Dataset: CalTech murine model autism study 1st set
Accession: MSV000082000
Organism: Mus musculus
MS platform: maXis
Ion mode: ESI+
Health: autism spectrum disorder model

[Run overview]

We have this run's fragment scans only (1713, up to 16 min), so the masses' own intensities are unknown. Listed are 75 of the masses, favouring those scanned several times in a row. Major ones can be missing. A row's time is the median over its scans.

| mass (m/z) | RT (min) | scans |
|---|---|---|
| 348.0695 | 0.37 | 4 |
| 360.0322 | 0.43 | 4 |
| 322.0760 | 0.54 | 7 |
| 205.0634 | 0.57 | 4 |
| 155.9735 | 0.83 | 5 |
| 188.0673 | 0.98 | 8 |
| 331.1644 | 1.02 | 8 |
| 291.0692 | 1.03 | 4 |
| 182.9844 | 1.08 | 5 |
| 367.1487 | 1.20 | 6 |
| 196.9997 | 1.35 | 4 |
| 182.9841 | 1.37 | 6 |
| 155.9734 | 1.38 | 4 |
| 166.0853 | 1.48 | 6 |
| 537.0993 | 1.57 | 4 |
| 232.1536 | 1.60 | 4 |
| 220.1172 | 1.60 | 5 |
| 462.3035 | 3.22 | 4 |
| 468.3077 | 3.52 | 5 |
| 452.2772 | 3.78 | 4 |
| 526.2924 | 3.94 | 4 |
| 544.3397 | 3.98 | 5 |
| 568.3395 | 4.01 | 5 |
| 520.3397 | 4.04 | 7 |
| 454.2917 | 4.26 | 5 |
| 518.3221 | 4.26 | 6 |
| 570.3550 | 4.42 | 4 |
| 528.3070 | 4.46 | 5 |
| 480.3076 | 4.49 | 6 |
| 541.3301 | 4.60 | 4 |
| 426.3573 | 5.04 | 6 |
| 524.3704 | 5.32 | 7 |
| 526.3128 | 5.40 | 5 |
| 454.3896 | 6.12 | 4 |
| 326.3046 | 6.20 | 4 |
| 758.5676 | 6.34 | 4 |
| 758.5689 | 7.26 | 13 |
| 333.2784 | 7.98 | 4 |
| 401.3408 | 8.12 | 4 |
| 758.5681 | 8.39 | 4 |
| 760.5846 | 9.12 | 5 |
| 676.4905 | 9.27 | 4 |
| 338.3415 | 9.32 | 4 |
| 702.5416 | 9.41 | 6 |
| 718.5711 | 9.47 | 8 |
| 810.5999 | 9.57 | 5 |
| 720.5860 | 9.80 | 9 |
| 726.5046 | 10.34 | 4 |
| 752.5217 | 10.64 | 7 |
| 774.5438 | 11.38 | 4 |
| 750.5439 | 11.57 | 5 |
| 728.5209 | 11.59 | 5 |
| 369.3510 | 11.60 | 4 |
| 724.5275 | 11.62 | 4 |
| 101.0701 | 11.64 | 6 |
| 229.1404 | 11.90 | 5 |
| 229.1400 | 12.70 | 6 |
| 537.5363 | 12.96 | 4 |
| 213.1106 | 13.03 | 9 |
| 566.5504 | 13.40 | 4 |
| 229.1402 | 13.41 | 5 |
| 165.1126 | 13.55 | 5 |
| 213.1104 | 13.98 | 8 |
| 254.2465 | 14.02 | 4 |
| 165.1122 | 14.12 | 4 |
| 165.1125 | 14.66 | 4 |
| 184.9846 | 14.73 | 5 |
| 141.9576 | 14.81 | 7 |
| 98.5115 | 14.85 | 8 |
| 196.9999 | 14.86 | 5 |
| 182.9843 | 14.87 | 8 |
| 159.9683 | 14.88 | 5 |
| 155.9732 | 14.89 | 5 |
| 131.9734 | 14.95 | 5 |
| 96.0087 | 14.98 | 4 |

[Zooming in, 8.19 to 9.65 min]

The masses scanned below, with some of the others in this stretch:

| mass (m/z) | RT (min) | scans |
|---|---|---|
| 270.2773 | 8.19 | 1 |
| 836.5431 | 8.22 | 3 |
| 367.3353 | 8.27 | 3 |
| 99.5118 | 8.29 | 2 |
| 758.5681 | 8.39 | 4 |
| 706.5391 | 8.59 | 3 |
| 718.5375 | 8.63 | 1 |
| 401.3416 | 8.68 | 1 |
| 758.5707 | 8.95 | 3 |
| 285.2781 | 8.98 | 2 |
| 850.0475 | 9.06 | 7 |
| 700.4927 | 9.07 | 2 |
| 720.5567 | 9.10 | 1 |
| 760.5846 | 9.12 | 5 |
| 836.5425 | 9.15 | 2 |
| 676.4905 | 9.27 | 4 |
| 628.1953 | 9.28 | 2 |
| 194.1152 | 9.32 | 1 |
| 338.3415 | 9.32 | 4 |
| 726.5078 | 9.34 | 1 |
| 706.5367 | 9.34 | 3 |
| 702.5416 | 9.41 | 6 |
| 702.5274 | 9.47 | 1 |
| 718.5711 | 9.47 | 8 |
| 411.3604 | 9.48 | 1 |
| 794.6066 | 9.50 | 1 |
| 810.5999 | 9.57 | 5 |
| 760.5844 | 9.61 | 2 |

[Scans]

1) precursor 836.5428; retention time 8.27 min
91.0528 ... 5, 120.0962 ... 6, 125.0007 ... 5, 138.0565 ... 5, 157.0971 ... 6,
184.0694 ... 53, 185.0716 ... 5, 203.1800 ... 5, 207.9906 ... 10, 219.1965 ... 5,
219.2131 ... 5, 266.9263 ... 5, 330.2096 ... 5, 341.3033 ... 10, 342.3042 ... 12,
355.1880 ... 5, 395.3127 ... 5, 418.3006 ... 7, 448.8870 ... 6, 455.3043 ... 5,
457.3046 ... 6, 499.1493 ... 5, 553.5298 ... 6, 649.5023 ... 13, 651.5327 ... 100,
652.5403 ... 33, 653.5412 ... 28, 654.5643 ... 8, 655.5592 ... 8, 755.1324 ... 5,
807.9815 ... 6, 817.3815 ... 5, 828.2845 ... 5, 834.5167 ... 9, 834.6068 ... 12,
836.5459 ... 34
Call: Fragments are those of a phosphatidylserine. Mass fits PS 40:6, C46H78NO10P, as [M+H]+.
Peaks: 836.5459 precursor | 655.5592 C43H75O4+ | 652.5403 C39H75NO4P+ | 649.5023 C39H69O7+ | 553.5298 C39H69O+ | 457.3046 C25H46O5P+ | 395.3127 C24H43O4+ | 341.3033 C21H41O3+

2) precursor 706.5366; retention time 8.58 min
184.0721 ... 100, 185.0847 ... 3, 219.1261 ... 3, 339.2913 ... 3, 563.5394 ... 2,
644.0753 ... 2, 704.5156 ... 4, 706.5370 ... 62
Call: [M+H]+ of PC 30:0, C38H76NO8P (rule-based lipid annotation).
Peaks: 706.5370 precursor | 184.0721 C5H15NO4P+

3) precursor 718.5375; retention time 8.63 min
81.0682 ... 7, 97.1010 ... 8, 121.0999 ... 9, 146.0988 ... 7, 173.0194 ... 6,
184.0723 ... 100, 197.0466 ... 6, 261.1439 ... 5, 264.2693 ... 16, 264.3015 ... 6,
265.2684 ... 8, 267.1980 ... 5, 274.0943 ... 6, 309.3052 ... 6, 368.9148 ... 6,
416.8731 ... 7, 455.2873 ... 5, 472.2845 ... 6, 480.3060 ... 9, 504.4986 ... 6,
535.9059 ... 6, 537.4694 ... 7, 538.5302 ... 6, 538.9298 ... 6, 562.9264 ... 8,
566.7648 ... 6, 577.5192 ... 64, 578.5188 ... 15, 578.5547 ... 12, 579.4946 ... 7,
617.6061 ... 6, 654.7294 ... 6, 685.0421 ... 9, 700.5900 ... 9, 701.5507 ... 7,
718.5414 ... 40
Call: Composition C39H77NO8P+; not identified further. Class: Glycerophospholipids.
Peaks: 718.5414 precursor | 579.4946 C36H67O5+ | 577.5192 C37H69O4+ | 538.5302 C38H68N+ | 480.3060 C23H47NO7P+ | 184.0723 C5H15NO4P+ | 173.0194 C3H10O6P+ | 121.0999 C9H13+ | 97.1010 C7H13+

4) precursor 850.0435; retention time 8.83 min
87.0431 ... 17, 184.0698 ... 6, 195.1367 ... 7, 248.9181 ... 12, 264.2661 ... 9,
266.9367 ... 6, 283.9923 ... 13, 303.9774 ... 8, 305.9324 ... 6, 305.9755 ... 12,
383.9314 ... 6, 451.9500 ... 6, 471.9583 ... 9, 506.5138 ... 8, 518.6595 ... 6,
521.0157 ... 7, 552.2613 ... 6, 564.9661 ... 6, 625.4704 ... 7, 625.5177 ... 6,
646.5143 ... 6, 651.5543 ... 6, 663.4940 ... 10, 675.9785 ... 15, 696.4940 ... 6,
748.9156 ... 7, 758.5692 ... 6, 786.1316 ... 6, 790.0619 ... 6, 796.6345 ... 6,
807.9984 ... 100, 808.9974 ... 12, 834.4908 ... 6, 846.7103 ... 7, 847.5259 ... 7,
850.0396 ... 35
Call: Neutral losses: C3H6 to 807.9984. By mass alone: 87.0431 C4H7O2+.

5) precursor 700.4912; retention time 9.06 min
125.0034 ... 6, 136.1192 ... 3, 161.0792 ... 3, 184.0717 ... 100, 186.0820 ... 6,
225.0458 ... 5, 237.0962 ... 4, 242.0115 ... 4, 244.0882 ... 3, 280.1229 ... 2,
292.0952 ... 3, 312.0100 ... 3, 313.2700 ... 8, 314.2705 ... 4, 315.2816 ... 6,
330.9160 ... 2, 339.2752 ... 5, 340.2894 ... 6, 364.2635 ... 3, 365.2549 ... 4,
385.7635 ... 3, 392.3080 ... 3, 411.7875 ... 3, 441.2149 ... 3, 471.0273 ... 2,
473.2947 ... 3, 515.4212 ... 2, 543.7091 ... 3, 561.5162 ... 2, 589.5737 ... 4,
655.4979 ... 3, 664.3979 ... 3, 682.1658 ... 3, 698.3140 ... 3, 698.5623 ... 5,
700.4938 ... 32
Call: phosphatidylcholine; PC 30:3; C38H70NO8P; [M+H]+.
Peaks: 700.4938 precursor | 184.0717 C5H15NO4P+

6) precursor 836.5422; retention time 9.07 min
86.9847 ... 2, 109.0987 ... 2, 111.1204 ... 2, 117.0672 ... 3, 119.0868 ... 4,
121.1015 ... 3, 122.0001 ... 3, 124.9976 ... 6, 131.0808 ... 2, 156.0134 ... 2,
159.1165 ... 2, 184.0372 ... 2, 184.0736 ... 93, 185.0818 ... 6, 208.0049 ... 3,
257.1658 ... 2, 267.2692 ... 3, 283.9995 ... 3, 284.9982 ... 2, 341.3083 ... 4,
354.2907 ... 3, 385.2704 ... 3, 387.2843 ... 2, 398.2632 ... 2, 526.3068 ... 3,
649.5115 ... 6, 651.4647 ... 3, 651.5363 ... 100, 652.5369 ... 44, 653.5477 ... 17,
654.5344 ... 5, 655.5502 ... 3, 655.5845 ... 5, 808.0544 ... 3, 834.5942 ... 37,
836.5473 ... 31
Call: Level 3: PS 40:6 | C46H78NO10P | [M+H]+. Sum composition; the individual chains are not resolved.
Peaks: 836.5473 precursor | 653.5477 C43H73O4+ | 649.5115 C36H74O7P+

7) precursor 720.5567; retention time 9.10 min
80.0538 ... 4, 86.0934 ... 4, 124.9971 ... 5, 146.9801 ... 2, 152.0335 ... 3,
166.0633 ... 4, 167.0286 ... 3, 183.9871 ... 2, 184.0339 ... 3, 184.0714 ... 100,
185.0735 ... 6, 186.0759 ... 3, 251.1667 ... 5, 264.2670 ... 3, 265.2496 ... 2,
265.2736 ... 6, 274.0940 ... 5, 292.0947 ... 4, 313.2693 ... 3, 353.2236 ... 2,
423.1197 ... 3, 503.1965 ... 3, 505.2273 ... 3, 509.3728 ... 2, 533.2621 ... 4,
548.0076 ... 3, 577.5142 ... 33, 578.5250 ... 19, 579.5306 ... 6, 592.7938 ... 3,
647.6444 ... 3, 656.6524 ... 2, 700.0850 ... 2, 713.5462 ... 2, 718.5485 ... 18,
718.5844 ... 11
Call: Composition C39H79NO8P+; not identified further. Class: Glycerophospholipids.
Peaks: 578.5250 C33H73NO4P+ | 577.5142 C37H69O4+ | 184.0714 C5H15NO4P+

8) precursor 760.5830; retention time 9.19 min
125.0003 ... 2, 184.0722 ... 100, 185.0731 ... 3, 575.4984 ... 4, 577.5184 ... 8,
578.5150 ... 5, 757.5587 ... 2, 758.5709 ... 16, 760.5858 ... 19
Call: phosphatidylcholine; PC 34:1; C42H82NO8P; [M+H]+.
Peaks: 760.5858 precursor | 184.0722 C5H15NO4P+

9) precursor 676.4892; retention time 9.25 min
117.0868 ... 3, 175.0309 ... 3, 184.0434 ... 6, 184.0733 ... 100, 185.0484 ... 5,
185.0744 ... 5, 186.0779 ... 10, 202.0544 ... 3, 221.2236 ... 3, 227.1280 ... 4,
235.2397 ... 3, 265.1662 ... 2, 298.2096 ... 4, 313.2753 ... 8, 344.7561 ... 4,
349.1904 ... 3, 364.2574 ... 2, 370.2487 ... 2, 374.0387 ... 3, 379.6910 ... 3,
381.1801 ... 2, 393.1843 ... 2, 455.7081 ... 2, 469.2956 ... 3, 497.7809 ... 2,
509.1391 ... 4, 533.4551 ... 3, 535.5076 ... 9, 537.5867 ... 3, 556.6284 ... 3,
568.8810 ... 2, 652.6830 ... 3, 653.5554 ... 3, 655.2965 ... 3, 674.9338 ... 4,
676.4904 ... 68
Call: phosphatidylcholine; PC 28:1; C36H70NO8P; [M+H]+. Only the total of carbons and double bonds is known.
Peaks: 676.4904 precursor | 535.5076 C35H67O3+ | 184.0733 C5H15NO4P+

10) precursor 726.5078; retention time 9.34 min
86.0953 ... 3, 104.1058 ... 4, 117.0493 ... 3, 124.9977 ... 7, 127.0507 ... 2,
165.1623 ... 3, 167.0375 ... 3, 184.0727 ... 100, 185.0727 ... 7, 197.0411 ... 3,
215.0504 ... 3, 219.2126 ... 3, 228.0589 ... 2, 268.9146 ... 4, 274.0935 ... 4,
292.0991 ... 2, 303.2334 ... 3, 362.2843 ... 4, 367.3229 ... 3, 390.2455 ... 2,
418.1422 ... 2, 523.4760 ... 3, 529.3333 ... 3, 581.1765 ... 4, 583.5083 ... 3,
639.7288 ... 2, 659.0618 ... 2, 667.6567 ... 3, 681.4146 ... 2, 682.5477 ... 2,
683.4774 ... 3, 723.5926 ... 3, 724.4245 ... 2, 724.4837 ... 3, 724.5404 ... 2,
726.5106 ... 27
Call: Level 3: PC 32:4 | C40H72NO8P | [M+H]+.
Peaks: 726.5106 precursor | 184.0727 C5H15NO4P+

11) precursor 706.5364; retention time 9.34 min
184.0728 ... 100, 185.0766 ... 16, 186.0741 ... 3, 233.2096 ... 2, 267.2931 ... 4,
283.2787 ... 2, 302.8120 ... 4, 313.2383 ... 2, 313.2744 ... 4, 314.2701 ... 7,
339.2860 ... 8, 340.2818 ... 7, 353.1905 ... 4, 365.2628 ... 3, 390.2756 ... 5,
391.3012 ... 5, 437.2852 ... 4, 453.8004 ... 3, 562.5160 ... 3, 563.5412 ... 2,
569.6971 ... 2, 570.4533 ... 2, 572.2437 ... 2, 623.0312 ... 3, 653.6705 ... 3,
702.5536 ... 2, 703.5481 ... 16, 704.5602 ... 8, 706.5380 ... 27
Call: phosphatidylcholine; PC 30:0; C38H76NO8P; [M+H]+.
Peaks: 706.5380 precursor | 390.2756 C20H41NO4P+ | 340.2818 C20H38NO3+ | 339.2860 C21H39O3+ | 184.0728 C5H15NO4P+

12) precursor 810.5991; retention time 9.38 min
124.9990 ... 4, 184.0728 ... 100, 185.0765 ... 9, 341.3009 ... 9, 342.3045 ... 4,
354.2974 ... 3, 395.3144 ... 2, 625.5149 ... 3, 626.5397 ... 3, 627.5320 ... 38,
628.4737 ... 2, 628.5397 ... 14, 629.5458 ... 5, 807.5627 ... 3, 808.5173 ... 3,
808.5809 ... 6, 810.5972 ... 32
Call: Lipid: PC 38:4 (C46H84NO8P, [M+H]+). Sum composition; the individual chains are not resolved.
Peaks: 810.5972 precursor | 627.5320 C41H71O4+ | 184.0728 C5H15NO4P+ | 124.9990 C2H6O4P+

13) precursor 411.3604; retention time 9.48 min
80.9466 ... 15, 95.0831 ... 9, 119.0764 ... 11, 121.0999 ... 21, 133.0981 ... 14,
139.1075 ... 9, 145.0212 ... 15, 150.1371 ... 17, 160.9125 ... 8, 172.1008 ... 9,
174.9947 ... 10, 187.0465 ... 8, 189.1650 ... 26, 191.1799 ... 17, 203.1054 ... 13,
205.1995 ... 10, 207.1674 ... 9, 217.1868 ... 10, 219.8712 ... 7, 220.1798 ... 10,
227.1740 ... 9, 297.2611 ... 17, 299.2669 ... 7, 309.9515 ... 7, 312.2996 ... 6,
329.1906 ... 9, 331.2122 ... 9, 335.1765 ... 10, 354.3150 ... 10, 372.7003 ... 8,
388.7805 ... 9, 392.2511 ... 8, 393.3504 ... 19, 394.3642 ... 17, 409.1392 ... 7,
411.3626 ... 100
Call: Tentative composition C29H47O+.

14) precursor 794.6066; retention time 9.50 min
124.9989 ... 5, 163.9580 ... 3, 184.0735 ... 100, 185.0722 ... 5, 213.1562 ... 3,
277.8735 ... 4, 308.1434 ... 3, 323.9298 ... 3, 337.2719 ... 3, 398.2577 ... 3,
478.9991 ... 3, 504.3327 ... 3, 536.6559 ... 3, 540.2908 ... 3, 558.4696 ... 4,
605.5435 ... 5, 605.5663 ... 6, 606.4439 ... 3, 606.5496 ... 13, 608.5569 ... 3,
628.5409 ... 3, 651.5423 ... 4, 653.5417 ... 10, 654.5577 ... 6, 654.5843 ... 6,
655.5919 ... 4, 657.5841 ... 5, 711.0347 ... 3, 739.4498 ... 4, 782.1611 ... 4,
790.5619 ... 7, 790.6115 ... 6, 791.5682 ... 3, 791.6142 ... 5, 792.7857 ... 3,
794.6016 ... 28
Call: [M+H]+ of PC O-38:5, C46H84NO7P (rule-based lipid annotation). Only the total of carbons and double bonds is known.
Peaks: 794.6016 precursor | 654.5577 C39H77NO4P+ | 651.5423 C40H76O4P+ | 124.9989 C2H6O4P+

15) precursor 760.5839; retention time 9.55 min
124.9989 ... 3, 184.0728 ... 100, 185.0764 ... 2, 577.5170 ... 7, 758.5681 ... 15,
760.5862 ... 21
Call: Level 3: PC 34:1 | C42H82NO8P | [M+H]+.
Peaks: 760.5862 precursor | 577.5170 C37H69O4+ | 184.0728 C5H15NO4P+

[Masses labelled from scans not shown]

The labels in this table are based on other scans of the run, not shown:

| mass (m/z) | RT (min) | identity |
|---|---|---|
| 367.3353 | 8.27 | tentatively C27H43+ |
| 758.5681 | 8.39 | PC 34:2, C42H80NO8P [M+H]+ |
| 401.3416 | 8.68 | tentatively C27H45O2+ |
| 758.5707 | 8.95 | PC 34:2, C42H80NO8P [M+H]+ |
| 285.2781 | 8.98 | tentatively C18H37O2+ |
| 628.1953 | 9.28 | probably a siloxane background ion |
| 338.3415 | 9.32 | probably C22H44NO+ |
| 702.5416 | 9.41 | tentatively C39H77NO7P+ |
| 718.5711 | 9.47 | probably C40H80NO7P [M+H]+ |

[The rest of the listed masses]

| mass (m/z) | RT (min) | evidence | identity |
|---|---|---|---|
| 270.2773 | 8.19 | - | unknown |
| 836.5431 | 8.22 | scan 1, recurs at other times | PS 40:6, C46H78NO10P [M+H]+ (perhaps background, or a peak's tail) |
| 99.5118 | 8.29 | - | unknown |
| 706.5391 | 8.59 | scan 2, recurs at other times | PC 30:0, C38H76NO8P [M+H]+ (perhaps background, or a peak's tail) |
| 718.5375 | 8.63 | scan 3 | C39H77NO8P+ |
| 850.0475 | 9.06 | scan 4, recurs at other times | unknown (perhaps background, or a peak's tail) |
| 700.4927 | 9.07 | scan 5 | PC 30:3, C38H70NO8P [M+H]+ |
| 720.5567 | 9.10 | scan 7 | C39H79NO8P+ |
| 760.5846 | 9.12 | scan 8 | PC 34:1, C42H82NO8P [M+H]+ |
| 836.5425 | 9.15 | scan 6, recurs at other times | PS 40:6, C46H78NO10P [M+H]+ (perhaps background, or a peak's tail) |
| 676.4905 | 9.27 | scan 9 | PC 28:1, C36H70NO8P [M+H]+ |
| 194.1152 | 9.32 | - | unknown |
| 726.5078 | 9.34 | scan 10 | PC 32:4, C40H72NO8P [M+H]+ |
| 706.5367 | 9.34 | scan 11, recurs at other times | PC 30:0, C38H76NO8P [M+H]+ (perhaps background, or a peak's tail) |
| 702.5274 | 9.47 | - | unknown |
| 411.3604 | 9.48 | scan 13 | tentatively C29H47O+ |
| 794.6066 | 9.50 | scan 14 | PC O-38:5, C46H84NO7P [M+H]+ |
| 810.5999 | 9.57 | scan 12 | PC 38:4, C46H84NO8P [M+H]+ |
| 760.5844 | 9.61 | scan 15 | PC 34:1, C42H82NO8P [M+H]+ |